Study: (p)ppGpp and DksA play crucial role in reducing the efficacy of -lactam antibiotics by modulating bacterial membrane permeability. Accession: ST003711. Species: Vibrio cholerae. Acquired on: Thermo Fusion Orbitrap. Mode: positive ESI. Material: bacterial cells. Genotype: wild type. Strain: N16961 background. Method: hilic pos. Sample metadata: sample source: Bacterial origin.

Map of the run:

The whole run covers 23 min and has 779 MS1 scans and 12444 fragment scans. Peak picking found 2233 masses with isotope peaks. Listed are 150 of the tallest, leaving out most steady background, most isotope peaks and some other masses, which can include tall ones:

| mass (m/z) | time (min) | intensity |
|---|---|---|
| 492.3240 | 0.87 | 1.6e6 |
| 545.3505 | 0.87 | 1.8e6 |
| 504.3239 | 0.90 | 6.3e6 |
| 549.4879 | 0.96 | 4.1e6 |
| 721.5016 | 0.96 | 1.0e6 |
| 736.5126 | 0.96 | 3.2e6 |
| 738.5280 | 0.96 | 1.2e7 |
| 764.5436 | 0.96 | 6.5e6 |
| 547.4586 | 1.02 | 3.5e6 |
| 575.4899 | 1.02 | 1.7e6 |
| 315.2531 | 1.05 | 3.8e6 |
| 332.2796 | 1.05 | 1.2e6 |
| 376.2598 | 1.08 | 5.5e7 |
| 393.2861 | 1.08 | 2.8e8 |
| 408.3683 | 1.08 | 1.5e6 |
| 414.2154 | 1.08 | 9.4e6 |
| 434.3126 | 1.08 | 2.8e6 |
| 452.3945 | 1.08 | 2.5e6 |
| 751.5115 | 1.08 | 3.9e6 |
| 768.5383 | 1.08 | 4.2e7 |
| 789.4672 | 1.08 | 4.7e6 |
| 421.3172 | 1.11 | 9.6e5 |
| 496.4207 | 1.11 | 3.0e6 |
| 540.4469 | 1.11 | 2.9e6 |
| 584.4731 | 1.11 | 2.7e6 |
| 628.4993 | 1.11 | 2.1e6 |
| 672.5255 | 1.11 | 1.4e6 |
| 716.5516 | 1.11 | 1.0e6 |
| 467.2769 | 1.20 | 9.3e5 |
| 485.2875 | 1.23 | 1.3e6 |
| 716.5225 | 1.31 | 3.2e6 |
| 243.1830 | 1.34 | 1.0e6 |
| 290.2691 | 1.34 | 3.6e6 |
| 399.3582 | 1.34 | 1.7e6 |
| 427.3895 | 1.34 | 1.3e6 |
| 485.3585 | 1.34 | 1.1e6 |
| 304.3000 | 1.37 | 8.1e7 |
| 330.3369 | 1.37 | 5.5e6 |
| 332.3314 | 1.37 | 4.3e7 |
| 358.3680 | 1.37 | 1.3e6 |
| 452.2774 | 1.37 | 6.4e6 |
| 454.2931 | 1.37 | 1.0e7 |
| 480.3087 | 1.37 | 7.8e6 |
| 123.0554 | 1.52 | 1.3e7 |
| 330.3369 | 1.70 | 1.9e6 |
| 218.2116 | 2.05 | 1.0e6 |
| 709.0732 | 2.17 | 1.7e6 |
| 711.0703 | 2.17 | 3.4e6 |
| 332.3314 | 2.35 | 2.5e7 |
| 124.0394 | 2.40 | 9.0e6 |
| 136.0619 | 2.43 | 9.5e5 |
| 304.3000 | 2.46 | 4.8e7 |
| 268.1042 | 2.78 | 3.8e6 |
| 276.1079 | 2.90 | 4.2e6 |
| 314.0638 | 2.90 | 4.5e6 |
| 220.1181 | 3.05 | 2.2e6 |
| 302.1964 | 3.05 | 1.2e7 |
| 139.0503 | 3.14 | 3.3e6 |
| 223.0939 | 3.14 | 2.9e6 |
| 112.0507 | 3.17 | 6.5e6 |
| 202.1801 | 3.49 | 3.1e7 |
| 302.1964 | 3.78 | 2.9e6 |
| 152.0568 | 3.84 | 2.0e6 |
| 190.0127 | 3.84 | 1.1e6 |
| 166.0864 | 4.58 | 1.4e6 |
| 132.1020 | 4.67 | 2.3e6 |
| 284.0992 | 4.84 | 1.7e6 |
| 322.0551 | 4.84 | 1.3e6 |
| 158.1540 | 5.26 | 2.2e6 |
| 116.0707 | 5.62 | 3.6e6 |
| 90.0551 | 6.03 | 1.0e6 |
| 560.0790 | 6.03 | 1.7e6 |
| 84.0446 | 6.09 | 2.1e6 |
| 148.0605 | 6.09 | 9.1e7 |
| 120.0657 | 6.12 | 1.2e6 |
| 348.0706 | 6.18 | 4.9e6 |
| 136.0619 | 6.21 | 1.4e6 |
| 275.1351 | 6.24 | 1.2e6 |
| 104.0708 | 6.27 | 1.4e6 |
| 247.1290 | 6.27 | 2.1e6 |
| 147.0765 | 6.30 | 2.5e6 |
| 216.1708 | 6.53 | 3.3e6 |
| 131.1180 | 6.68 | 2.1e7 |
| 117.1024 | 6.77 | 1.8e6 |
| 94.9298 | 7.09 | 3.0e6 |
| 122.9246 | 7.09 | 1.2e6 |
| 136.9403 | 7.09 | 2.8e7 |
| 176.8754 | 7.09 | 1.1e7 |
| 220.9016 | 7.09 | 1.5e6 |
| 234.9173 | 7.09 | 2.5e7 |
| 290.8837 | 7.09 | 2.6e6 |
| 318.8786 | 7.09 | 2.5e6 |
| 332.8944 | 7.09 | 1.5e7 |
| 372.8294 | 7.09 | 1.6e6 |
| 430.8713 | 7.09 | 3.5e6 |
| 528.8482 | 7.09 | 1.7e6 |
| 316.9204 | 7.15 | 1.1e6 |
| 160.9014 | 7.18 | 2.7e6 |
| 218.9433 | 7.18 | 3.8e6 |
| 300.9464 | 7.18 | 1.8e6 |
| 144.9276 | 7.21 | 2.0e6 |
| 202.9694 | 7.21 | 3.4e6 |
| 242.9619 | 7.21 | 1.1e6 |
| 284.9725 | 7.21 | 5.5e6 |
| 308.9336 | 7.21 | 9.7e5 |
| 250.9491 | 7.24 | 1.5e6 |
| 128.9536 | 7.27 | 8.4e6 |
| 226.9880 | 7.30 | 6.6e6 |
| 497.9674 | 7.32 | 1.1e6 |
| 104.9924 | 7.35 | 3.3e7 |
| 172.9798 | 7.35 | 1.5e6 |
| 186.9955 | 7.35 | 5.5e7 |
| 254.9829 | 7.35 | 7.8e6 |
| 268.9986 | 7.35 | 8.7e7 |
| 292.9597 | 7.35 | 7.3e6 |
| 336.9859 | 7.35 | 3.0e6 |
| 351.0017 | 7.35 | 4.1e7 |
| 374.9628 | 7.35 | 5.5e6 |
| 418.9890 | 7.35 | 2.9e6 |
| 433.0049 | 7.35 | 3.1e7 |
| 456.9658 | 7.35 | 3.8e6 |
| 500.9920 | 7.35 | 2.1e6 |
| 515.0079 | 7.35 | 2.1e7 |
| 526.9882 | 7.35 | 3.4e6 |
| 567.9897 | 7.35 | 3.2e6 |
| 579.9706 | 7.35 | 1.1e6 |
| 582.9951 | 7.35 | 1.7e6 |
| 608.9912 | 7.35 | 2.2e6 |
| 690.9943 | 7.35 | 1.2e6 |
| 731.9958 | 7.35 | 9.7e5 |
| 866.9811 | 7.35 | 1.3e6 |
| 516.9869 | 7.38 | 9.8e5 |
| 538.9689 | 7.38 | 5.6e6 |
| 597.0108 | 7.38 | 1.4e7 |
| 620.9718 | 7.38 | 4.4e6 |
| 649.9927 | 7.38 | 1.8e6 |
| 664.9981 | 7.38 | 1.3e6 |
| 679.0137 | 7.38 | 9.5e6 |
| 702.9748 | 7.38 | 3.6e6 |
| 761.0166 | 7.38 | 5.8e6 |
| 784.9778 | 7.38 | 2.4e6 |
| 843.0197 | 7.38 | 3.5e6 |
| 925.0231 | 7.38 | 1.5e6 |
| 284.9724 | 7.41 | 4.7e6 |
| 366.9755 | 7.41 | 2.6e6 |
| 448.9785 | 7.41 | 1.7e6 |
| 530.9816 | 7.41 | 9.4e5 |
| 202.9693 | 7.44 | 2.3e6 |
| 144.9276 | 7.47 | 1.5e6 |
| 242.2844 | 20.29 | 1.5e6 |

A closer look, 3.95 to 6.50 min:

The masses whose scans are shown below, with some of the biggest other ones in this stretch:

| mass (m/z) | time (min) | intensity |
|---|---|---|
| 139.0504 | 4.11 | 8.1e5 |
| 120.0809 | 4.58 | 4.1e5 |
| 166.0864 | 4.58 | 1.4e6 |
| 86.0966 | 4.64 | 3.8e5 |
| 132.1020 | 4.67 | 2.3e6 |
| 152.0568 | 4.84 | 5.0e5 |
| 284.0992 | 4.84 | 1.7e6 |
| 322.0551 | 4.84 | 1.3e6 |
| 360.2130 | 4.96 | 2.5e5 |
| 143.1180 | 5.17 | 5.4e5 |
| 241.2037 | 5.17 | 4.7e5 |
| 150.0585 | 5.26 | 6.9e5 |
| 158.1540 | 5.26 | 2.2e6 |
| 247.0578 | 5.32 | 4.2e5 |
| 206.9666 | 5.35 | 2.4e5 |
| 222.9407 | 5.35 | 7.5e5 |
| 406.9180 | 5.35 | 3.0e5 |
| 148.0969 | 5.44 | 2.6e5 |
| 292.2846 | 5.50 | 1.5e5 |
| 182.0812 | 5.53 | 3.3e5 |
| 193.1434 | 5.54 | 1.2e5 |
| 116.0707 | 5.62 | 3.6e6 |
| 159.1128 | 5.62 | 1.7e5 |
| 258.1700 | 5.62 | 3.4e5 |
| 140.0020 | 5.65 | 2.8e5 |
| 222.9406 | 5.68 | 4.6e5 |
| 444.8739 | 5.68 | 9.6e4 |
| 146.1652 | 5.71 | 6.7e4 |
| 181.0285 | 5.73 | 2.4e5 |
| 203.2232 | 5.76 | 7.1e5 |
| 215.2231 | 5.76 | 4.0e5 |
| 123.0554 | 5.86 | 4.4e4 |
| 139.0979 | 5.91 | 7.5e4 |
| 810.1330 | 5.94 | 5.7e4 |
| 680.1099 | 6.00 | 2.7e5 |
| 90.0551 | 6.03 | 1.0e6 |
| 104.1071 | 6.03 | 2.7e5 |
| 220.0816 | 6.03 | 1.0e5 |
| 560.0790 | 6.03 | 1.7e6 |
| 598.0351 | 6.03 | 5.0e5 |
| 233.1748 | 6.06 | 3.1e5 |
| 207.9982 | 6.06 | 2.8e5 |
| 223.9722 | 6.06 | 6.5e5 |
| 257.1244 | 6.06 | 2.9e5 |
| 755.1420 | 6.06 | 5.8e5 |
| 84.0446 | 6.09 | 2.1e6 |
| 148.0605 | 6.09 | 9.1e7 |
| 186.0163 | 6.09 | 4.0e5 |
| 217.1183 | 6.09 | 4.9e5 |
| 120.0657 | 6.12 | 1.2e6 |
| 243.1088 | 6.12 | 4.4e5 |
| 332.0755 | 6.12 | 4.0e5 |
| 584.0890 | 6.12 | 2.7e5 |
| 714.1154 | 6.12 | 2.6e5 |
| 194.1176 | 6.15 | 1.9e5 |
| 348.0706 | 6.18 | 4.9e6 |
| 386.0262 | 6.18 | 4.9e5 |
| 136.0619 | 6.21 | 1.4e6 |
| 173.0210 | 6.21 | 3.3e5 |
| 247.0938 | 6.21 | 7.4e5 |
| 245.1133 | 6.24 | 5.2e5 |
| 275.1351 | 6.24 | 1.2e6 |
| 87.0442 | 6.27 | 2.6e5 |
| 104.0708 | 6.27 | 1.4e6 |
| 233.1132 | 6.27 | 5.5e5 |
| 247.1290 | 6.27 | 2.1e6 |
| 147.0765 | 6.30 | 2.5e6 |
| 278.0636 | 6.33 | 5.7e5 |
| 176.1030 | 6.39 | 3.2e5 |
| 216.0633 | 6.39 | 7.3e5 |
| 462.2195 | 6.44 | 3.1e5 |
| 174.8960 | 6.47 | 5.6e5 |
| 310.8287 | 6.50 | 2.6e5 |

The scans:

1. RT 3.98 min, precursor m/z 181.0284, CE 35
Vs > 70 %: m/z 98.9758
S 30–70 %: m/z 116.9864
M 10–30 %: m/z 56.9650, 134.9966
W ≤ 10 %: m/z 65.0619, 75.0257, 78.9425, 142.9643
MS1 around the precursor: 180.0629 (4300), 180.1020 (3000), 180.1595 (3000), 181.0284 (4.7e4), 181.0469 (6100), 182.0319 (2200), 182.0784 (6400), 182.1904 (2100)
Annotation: Likely inorganic or metal-containing ion.

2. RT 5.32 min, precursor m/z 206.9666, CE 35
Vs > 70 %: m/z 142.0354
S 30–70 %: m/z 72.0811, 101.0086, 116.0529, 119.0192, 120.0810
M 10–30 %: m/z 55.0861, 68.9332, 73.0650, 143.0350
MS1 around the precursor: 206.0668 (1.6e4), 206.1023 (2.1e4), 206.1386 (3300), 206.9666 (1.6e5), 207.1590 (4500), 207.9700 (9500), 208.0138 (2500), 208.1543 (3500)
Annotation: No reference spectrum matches. No formula scored well.

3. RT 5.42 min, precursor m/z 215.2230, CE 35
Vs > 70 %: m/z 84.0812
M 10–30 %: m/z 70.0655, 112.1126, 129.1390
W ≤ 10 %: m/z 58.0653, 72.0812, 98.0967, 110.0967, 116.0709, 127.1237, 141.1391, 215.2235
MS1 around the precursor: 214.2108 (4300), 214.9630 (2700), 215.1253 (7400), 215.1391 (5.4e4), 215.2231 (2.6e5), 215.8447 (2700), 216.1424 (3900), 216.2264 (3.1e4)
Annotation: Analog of N1-acetylspermine (CC(=O)NCCCNCCCCNCCCN); mass difference -30.0106, -CH2O. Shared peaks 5, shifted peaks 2. Ion C11H27N4+, neutral C11H26N4. Treat the relationship as a lead only.
Assigned peaks: 215.2235 C11H27N4+ (precursor); 141.1391 C8H17N2+ (C3H10N2 lost); 129.1390 C7H17N2+ (C4H10N2 lost); 112.1126 C7H14N+; 98.0967 C6H12N+; 84.0812 C5H10N+; 72.0812 C4H10N+; 70.0655 C4H8N+; 58.0653 C3H8N+

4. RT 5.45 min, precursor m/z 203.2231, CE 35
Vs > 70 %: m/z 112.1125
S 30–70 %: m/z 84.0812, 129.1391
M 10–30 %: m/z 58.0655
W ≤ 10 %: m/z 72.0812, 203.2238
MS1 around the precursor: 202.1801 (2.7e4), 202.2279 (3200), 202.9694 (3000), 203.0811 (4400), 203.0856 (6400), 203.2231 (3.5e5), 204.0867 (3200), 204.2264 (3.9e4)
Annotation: Putatively Spermine (C10H26N4, [M+H]+): NCCCNCCCCNCCCN Regioisomers cannot be ruled out by MS2. Belongs to Organonitrogen compounds.
Assigned peaks: 203.2238 C10H27N4+ (precursor); 129.1391 C7H17N2+ (*CCCCNCCCN); 84.0812 C5H10N+; 72.0812 C4H10N+; 58.0655 C3H8N+

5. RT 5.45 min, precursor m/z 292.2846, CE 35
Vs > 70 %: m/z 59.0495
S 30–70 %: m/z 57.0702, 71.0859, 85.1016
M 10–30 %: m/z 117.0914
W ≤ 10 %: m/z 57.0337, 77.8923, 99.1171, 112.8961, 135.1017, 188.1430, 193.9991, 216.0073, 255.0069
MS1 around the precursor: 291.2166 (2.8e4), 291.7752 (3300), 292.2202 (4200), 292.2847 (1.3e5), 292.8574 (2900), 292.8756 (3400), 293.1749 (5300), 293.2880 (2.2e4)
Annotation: Ion C16H38NO3+, likely [M+NH4]+ of C16H34O3; structure open.
Assigned peaks: 135.1017 C6H15O3+; 117.0914 C6H13O2+; 85.1016 C6H13+; 71.0859 C5H11+; 59.0495 C3H7O+; 57.0702 C4H9+

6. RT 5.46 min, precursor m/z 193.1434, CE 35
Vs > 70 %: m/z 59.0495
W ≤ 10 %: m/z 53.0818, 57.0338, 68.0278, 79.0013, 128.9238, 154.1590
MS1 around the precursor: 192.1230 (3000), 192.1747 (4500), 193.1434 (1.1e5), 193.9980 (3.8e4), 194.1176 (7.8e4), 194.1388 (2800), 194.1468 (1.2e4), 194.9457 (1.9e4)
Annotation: Composition C9H21O4+; not identified further.
Assigned peaks: 59.0495 C3H7O+; 57.0338 C3H5O+
Possible structures for C9H20O4 [M+H]+ (probability): 26% 2-[2-(2-hydroxypropoxy)propoxy]propan-1-ol, CC(O)COC(C)COC(C)CO; 11% 3-[3-(3-hydroxypropoxy)propoxy]propan-1-ol, OCCCOCCCOCCCO; 4% CC(CO)OCCCOCCCO (in silico); 59% other

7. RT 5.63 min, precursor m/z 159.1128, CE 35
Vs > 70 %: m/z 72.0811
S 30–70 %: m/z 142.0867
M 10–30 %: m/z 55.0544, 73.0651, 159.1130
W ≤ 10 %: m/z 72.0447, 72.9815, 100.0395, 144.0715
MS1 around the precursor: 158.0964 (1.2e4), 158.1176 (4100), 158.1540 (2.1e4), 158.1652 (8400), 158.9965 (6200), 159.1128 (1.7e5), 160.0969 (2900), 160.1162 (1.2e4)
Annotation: Ion C7H15N2O2+, likely [M+H]+ of C7H14N2O2; structure open.
Assigned peaks: 159.1130 C7H15N2O2+ (precursor); 142.0867 C7H12NO2+ (NH3 lost); 100.0395 C4H6NO2+ (C3H9N lost); 73.0651 C4H9O+ (C3H6N2O lost); 72.0811 C4H10N+ (C3H5NO2 lost); 72.0447 C3H6NO+ (C4H9NO lost); 55.0544 C4H7+

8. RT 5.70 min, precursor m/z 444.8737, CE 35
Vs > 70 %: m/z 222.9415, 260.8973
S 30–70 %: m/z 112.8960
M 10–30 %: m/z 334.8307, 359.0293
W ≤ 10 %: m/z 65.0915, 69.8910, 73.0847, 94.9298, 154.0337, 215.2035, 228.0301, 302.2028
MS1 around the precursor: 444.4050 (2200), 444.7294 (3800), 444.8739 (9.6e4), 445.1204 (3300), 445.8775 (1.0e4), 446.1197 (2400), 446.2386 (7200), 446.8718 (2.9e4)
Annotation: Likely inorganic or metal-containing ion.

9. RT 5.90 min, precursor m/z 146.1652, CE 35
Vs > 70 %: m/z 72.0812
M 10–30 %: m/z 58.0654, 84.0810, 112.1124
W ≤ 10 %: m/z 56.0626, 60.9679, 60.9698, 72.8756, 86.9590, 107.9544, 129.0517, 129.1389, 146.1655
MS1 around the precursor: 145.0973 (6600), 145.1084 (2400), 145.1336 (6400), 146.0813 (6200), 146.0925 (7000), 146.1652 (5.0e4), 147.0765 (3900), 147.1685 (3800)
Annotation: [M+H]+ of spermidine (C7H19N3); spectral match. NCCCCNCCCN. Class: Organonitrogen compounds.
Assigned peaks: 146.1655 C7H20N3+ (precursor); 129.1389 C7H17N2+ (NH3 lost); 72.0812 C4H10N+ (*CCCCN); 58.0654 C3H8N+ (C4H12N2 lost)

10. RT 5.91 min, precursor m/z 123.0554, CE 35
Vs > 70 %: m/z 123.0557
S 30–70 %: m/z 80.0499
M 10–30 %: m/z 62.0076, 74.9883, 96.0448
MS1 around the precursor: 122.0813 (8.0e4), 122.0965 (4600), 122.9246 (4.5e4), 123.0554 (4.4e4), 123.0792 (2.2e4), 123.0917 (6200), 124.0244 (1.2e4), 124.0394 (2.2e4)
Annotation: Tentatively Isonicotinamide, NC(=O)c1ccncc1 or a related isomer (C6H6N2O, [M+H]+). The spectrum may be mixed.
Assigned peaks: 123.0557 C6H7N2O+ (precursor); 96.0448 C5H6NO+ (HCN lost); 80.0499 C5H6N+ (HNCO lost)

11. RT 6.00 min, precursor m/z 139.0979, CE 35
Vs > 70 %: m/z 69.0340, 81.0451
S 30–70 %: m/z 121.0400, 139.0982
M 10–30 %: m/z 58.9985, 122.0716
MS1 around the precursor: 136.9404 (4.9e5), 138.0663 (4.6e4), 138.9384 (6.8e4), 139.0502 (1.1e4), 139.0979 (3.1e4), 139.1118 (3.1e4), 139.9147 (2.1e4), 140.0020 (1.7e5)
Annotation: Composition C6H11N4+; not identified further. The spectrum may be mixed.

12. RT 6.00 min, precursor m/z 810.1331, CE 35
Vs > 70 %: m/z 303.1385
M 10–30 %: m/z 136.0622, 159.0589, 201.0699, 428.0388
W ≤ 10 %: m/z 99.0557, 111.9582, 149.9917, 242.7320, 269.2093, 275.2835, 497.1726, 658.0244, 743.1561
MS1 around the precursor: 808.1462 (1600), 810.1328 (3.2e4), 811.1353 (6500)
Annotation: Tentative: Acetyl-CoA (C23H38N7O17P3S, [M+H]+), CC(=O)SCCNC(=O)CCNC(=O)C(O)C(C)(C)COP(=O)(O)OP(=O)(O)OCC1OC(n2cnc3c(N)ncnc32)C(O)C1OP(=O)(O)O, or a close isomer. Class: Lipids and lipid-like molecules / Fatty Acyls.
Assigned peaks: 159.0589 C6H11N2OS+; 136.0622 C5H6N5+

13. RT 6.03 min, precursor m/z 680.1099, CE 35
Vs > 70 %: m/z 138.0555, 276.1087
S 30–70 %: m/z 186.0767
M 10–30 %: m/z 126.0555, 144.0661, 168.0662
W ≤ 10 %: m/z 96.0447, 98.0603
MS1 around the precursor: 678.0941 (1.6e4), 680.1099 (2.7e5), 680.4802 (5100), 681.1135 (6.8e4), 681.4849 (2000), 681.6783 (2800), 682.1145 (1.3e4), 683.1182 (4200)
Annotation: Composition C20H32N3O19P2+; not identified further.
Assigned peaks: 186.0767 C8H12NO4+; 168.0662 C8H10NO3+; 144.0661 C6H10NO3+; 138.0555 C7H8NO2+; 126.0555 C6H8NO2+; 96.0447 C5H6NO+

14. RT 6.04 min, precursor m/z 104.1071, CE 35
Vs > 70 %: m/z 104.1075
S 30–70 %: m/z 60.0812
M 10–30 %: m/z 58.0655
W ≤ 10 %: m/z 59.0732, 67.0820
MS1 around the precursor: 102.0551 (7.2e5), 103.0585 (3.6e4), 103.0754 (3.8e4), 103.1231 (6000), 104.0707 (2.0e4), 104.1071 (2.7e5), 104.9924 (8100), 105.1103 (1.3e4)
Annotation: Choline, C[N+](C)(C)CCO; C5H14NO, [M]+. No standard was run. Likely class: Organonitrogen compounds.
Assigned peaks: 104.1075 C5H14NO+ (precursor); 60.0812 C3H10N+ protonated trimethylamine; 58.0655 C3H8N+ dimethyliminium
Possible structures for C5H14NO [M]+ (probability): 93% Choline, C[N+](C)(C)CCO; 7% other

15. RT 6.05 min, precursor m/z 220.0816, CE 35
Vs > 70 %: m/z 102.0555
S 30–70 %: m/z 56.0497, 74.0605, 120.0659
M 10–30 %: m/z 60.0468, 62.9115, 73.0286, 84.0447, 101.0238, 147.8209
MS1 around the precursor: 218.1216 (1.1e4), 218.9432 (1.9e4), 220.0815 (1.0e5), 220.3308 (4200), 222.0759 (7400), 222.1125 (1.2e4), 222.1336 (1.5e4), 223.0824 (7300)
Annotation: Level 2: O-succinyl-homoserine | C8H13NO6 | [M+H]+ | NC(CCOC(=O)CCC(=O)O)C(=O)O A positional isomer or stereoisomer could give the same spectrum.
Assigned peaks: 120.0659 C4H10NO3+ (*OCCC(N)C(=O)O); 102.0555 C4H8NO2+ (*CCC(N)C(=O)O); 101.0238 C4H5O3+ (*C(=O)CCC(=O)O); 84.0447 C4H6NO+; 74.0605 C3H8NO+; 73.0286 C3H5O2+; 56.0497 C3H6N+

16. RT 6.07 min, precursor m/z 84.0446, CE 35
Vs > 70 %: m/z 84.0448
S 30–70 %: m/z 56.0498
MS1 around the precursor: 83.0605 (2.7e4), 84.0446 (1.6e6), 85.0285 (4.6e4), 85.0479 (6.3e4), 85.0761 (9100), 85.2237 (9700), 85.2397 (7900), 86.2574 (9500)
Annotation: Composition C4H6NO+; not identified further. May be an in-source fragment.
Assigned peaks: 84.0448 C4H6NO+ (precursor); 56.0498 C3H6N+ (CO lost)

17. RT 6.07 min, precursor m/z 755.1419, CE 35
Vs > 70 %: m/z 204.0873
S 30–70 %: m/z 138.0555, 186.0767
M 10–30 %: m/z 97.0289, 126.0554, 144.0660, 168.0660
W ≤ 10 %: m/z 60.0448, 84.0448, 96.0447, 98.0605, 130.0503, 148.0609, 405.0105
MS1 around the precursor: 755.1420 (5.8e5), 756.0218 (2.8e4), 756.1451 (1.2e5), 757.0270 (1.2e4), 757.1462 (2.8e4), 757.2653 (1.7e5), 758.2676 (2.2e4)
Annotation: Ion C22H35N4O23S+; neutral C22H34N4O23S, RDBE 8; structure open.
Assigned peaks: 204.0873 C8H14NO5+; 186.0767 C8H12NO4+; 168.0660 C8H10NO3+; 148.0609 C5H10NO4+; 144.0660 C6H10NO3+; 138.0555 C7H8NO2+; 126.0554 C6H8NO2+; 98.0605 C5H8NO+; 97.0289 C5H5O2+; 96.0447 C5H6NO+

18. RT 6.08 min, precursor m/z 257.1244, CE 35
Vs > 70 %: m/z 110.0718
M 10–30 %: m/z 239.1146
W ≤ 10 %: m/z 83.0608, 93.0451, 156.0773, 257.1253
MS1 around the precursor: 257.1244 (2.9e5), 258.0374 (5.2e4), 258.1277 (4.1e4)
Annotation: Ion C10H17N4O4+, likely [M+H]+ of C10H16N4O4; structure open. Likely class: Carboxylic acids and derivatives.
Assigned peaks: 257.1253 C10H17N4O4+ (precursor); 239.1146 C10H15N4O3+ (H2O lost); 156.0773 C6H10N3O2+; 110.0718 C5H8N3+; 93.0451 C5H5N2+; 83.0608 C4H7N2+
Possible structures for C10H16N4O4 [M+H]+ (probability): 42% Histidylthreonine, CC(O)C(NC(=O)C(N)Cc1c[nH]cn1)C(=O)O; 7% Thr-His, CC(O)C(N)C(=O)NC(Cc1cnc[nH]1)C(=O)O; 51% other

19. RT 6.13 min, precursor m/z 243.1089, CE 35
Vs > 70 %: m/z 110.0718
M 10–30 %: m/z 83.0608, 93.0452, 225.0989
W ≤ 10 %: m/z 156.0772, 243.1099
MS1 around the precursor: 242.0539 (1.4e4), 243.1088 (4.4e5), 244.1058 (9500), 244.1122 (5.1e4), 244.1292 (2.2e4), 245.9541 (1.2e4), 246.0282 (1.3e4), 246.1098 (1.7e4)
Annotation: Composition C9H15N4O4+; not identified further.
Assigned peaks: 243.1099 C9H15N4O4+ (precursor); 225.0989 C9H13N4O3+ (H2O lost); 156.0772 C6H10N3O2+ (C3H5NO2 lost); 110.0718 C5H8N3+; 93.0452 C5H5N2+; 83.0608 C4H7N2+

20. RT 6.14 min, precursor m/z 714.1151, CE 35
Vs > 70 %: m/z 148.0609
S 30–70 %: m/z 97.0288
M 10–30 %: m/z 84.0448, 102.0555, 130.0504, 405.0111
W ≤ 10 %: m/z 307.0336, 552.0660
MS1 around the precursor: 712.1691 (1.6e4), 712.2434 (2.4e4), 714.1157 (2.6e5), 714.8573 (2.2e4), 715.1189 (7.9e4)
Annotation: The ion is best explained as C28H28NO21+.
Assigned peaks: 405.0111 C17H9O12+; 148.0609 C5H10NO4+; 130.0504 C5H8NO3+; 102.0555 C4H8NO2+; 97.0288 C5H5O2+; 84.0448 C4H6NO+

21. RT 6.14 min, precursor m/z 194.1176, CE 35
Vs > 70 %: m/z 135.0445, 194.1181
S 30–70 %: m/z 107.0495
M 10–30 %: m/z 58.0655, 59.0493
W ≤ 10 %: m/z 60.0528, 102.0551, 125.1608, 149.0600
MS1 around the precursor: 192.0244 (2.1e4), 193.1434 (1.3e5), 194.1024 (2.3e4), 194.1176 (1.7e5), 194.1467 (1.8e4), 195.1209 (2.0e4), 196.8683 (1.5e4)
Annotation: Ion C11H16NO2+, likely [M]+ of C11H16NO2; structure open.
Assigned peaks: 194.1181 C11H16NO2+ (precursor); 149.0600 C9H9O2+ (C2H7N lost); 135.0445 C8H7O2+ (C3H9N lost); 107.0495 C7H7O+ (C4H9NO lost); 102.0551 C4H8NO2+ (C7H8 lost); 59.0493 C3H7O+; 58.0655 C3H8N+
Possible structures for C11H16NO2 [M]+ (probability): 56% (4-carboxyphenyl)methyl-trimethylazanium, C[N+](C)(C)Cc1ccc(C(=O)O)cc1; 6% (3-carboxyphenyl)methyl-trimethylazanium, C[N+](C)(C)Cc1cccc(C(=O)O)c1; 38% other

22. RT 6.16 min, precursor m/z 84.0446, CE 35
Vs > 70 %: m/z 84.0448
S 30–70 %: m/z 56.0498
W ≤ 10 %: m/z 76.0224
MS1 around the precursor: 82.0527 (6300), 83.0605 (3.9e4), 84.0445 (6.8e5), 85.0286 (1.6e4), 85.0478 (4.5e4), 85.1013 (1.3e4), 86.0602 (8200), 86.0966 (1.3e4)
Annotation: Composition C4H6NO+; not identified further. May be an in-source fragment.
Assigned peaks: 84.0448 C4H6NO+ (precursor); 56.0498 C3H6N+ (CO lost)

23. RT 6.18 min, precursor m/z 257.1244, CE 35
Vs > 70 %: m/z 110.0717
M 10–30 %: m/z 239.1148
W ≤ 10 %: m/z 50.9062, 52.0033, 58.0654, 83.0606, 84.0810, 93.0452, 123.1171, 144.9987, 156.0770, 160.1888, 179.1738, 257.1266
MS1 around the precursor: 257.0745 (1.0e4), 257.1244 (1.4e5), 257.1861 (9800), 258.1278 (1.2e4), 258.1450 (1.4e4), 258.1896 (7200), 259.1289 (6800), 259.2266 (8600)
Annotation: Ion C10H17N4O4+, likely [M+H]+ of C10H16N4O4; structure open. Likely class: Carboxylic acids and derivatives.
Assigned peaks: 257.1266 C10H17N4O4+ (precursor); 239.1148 C10H15N4O3+ (H2O lost); 156.0770 C6H10N3O2+; 110.0717 C5H8N3+; 93.0452 C5H5N2+; 84.0810 C5H10N+; 83.0606 C4H7N2+; 58.0654 C3H8N+
Possible structures for C10H16N4O4 [M+H]+ (probability): 42% Histidylthreonine, CC(O)C(NC(=O)C(N)Cc1c[nH]cn1)C(=O)O; 7% Thr-His, CC(O)C(N)C(=O)NC(Cc1cnc[nH]1)C(=O)O; 51% other

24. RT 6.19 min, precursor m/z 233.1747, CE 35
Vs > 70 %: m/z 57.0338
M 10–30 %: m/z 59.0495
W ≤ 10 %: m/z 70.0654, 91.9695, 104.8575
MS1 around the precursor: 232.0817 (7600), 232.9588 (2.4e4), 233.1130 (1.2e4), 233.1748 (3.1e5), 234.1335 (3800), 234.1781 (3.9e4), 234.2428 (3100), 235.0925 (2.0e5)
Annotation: Composition C12H25O4+; not identified further.
Assigned peaks: 59.0495 C3H7O+; 57.0338 C3H5O+
Possible structures (probability): 7% CC=COC(C)COCC(C)OCC(C)O as [M+H]+ (in silico); 5% Tetrapropylene glycol, CC(O)COC(C)COC(C)COC(C)CO as [M+H-H2O]+; 3% 3-[3-(3-prop-2-enoxypropoxy)propoxy]propan-1-ol, C=CCOCCCOCCCOCCCO as [M+H]+; 85% other

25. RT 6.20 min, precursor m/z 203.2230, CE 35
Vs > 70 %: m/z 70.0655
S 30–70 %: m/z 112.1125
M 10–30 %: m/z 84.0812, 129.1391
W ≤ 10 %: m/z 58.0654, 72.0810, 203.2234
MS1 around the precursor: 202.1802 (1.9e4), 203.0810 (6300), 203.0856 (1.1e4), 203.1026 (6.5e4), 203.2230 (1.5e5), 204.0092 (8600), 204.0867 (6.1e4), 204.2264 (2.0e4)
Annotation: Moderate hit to Spermine, NCCCNCCCCNCCCN; C10H26N4 as [M+H]+. The formula is firmer than the structure.
Assigned peaks: 203.2234 C10H27N4+ (precursor); 129.1391 C7H17N2+ (C3H10N2 lost); 84.0812 C5H10N+; 72.0810 C4H10N+; 70.0655 C4H8N+; 58.0654 C3H8N+

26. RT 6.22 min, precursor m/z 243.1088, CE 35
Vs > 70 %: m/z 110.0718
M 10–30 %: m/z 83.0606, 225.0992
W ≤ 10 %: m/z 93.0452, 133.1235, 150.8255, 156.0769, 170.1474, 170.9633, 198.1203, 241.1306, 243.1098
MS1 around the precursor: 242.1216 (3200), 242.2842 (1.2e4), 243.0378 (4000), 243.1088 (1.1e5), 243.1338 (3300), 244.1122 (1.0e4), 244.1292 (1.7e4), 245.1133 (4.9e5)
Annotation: Composition C9H15N4O4+; not identified further. Likely class: Carboxylic acids and derivatives.
Assigned peaks: 243.1098 C9H15N4O4+ (precursor); 225.0992 C9H13N4O3+ (H2O lost); 156.0769 C6H10N3O2+ (C3H5NO2 lost); 110.0718 C5H8N3+; 93.0452 C5H5N2+; 83.0606 C4H7N2+

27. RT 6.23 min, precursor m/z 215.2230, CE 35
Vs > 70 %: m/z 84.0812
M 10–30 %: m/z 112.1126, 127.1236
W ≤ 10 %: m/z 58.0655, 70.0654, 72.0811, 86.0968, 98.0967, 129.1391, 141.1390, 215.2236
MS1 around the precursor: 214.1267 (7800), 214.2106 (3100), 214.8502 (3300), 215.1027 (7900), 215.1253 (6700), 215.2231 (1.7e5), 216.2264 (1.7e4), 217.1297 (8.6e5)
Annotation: Ion C11H27N4+, likely [M+H]+ of C11H26N4; structure open. Likely class: Organonitrogen compounds.
Assigned peaks: 215.2236 C11H27N4+ (precursor); 141.1390 C8H17N2+ (C3H10N2 lost); 129.1391 C7H17N2+ (C4H10N2 lost); 127.1236 C7H15N2+ (C4H12N2 lost); 112.1126 C7H14N+; 98.0967 C6H12N+; 84.0812 C5H10N+
Possible structures for C11H26N4 [M+H]+ (probability): 23% C=NCCCNCCCCNCCCN; 6% 1,4,8,12-tetrazacyclopentadecane, C1CNCCCNCCNCCCNC1; 4% 1,4,7,11-tetrazacyclopentadecane, C1CCNCCNCCNCCCNC1; 67% other

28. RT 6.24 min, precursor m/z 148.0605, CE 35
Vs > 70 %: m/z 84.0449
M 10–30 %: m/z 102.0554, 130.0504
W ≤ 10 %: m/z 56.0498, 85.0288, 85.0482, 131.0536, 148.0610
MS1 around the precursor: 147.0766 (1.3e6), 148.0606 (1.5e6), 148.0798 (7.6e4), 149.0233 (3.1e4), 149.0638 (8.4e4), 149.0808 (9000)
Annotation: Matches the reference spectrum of glutamic acid. Formula C5H9NO4, ion [M+H]+, structure NC(CCC(=O)O)C(=O)O.
Assigned peaks: 148.0610 C5H10NO4+ (precursor); 130.0504 C5H8NO3+ (H2O lost); 102.0554 C4H8NO2+ (CH2O2 lost); 85.0288 C4H5O2+ (CH5NO2 lost); 84.0449 C4H6NO+ (CH2O2 + H2O lost); 56.0498 C3H6N+ (C2H4O4 lost)

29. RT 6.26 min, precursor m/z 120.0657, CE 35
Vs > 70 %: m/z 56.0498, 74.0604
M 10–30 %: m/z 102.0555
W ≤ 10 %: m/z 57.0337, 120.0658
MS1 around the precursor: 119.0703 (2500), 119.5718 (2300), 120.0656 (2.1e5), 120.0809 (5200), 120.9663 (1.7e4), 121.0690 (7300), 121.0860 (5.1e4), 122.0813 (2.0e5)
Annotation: Composition C4H10NO3+; not identified further. Likely class: Carboxylic acids and derivatives. May be an in-source fragment.
Assigned peaks: 120.0658 C4H10NO3+ (precursor); 102.0555 C4H8NO2+ (H2O lost); 74.0604 C3H8NO+ (CH2O2 lost); 57.0337 C3H5O+ (CH5NO2 lost); 56.0498 C3H6N+ (CH2O2 + H2O lost)

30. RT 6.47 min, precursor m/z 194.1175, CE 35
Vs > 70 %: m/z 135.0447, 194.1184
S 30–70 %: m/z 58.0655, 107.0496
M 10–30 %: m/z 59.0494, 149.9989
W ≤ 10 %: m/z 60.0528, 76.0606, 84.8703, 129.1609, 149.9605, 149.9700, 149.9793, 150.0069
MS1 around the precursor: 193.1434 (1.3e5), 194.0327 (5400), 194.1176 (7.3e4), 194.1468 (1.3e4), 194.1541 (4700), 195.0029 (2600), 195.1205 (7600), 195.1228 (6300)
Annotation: Composition C11H16NO2+; not identified further.
Assigned peaks: 194.1184 C11H16NO2+ (precursor); 135.0447 C8H7O2+ (C3H9N lost); 107.0496 C7H7O+ (C4H9NO lost); 59.0494 C3H7O+; 58.0655 C3H8N+
Possible structures for C11H16NO2 [M]+ (probability): 33% (4-carboxyphenyl)methyl-trimethylazanium, C[N+](C)(C)Cc1ccc(C(=O)O)cc1; 67% other

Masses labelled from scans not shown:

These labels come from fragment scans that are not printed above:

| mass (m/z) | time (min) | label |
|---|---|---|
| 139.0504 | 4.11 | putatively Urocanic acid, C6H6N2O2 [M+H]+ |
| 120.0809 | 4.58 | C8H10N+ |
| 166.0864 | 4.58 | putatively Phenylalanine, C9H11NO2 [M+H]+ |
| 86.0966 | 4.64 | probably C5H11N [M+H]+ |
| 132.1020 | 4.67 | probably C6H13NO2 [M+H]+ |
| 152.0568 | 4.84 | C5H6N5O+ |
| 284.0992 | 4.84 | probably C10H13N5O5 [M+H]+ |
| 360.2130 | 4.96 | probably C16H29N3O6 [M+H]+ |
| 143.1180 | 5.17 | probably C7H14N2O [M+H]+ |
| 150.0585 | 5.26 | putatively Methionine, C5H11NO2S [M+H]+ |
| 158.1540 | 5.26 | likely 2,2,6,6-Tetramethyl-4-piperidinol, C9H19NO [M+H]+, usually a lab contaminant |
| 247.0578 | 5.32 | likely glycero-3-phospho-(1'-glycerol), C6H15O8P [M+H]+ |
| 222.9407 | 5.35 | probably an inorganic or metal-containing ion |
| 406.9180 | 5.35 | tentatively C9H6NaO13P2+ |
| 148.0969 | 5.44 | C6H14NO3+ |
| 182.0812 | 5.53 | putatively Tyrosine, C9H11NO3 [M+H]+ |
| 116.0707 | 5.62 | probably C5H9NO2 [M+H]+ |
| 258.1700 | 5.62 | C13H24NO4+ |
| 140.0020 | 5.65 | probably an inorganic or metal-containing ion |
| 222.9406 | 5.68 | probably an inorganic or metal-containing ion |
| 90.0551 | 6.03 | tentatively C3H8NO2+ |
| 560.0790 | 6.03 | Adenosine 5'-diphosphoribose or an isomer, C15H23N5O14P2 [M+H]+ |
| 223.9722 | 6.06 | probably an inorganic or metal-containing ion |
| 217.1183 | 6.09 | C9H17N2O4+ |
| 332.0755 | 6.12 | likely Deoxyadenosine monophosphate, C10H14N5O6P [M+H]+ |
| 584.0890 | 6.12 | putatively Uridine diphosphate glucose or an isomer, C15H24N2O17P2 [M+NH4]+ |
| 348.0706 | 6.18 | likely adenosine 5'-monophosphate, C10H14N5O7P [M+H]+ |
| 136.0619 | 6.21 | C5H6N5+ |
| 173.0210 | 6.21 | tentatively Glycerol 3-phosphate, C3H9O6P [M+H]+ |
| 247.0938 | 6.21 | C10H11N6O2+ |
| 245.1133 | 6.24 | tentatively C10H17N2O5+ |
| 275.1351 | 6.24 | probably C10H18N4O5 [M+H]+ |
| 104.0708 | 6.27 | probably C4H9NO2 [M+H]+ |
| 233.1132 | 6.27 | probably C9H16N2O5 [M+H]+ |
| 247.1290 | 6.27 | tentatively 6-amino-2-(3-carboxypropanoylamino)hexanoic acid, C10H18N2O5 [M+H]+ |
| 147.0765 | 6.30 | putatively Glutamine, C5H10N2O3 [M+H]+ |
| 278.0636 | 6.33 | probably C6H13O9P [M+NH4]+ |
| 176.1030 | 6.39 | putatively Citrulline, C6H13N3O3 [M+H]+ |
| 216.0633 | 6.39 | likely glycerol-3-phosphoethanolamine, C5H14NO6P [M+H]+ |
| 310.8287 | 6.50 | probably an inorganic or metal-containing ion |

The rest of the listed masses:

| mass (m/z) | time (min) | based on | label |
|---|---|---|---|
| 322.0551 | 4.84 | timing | probably [M+K]+ of the molecule that gives 284.0992 (C10H13N5O5) |
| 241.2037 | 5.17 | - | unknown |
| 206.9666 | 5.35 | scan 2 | unknown |
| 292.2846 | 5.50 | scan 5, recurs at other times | probably C16H34O3 [M+NH4]+ (perhaps background, or a peak's tail) |
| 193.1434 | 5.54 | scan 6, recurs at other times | C9H21O4+ (perhaps background, or a peak's tail) |
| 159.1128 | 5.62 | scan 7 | probably C7H14N2O2 [M+H]+ |
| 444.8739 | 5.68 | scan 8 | probably an inorganic or metal-containing ion |
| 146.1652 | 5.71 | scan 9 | putatively spermidine, C7H19N3 [M+H]+ |
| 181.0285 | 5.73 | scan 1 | probably an inorganic or metal-containing ion |
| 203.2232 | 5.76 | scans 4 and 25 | putatively Spermine, C10H26N4 [M+H]+ |
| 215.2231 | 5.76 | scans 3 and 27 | probably C11H26N4 [M+H]+ |
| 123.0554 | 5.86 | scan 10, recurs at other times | tentatively Isonicotinamide or an isomer, C6H6N2O [M+H]+ (the spectrum may be mixed) (perhaps background, or a peak's tail) |
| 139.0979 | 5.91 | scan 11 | probably C6H11N4+ (the spectrum may be mixed) |
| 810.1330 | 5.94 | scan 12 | tentatively Acetyl-CoA or an isomer, C23H38N7O17P3S [M+H]+ |
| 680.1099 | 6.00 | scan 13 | C20H32N3O19P2+ |
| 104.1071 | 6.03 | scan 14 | Choline, C5H14NO [M]+ |
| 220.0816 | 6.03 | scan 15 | putatively O-succinyl-homoserine, C8H13NO6 [M+H]+ |
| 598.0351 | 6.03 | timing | probably [M+K]+ of the molecule that gives 560.0790 (Adenosine 5'-diphosphoribose or an isomer) |
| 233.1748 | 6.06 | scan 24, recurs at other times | C12H25O4+ (perhaps background, or a peak's tail) |
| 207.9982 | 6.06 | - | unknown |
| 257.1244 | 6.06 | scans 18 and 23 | probably C10H16N4O4 [M+H]+ |
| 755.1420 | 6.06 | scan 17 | C22H35N4O23S+ |
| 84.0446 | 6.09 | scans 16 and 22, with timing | C4H6NO+, probably an in-source fragment of the molecule that gives 148.0605 (putatively glutamic acid) |
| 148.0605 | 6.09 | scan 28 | putatively glutamic acid, C5H9NO4 [M+H]+ |
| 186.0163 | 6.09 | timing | probably [M+K]+ of the molecule that gives 148.0605 (putatively glutamic acid) |
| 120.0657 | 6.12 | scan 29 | C4H10NO3+ |
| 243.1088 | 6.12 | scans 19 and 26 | C9H15N4O4+ |
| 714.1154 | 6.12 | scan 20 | C28H28NO21+ |
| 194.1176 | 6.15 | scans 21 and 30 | probably C11H16NO2 [M]+ |
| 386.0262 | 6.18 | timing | probably [M+K]+ of the molecule that gives 348.0706 (likely adenosine 5'-monophosphate) |
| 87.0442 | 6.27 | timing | probably [M+H-NH3]+ of the molecule that gives 104.0708 (C4H9NO2) |
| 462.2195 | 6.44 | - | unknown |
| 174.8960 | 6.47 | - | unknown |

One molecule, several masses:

- At 4.84 min, 2 masses probably come from one molecule, C10H13N5O5: 284.0992 [M+H]+ and 322.0551 [M+K]+.
- At 6.03 min, 2 masses probably come from one molecule, Adenosine 5'-diphosphoribose or an isomer (C15H23N5O14P2): 560.0790 [M+H]+ and 598.0351 [M+K]+.
- At 6.09 min, 3 masses probably come from one molecule, putatively glutamic acid (C5H9NO4): 148.0605 [M+H]+, 186.0163 [M+K]+ and 84.0446 fragment.
- At 6.18 min, 2 masses probably come from one molecule, likely adenosine 5'-monophosphate (C10H14N5O7P): 348.0706 [M+H]+ and 386.0262 [M+K]+.
- At 6.27 min, 2 masses probably come from one molecule, C4H9NO2: 104.0708 [M+H]+ and 87.0442 [M+H-NH3]+.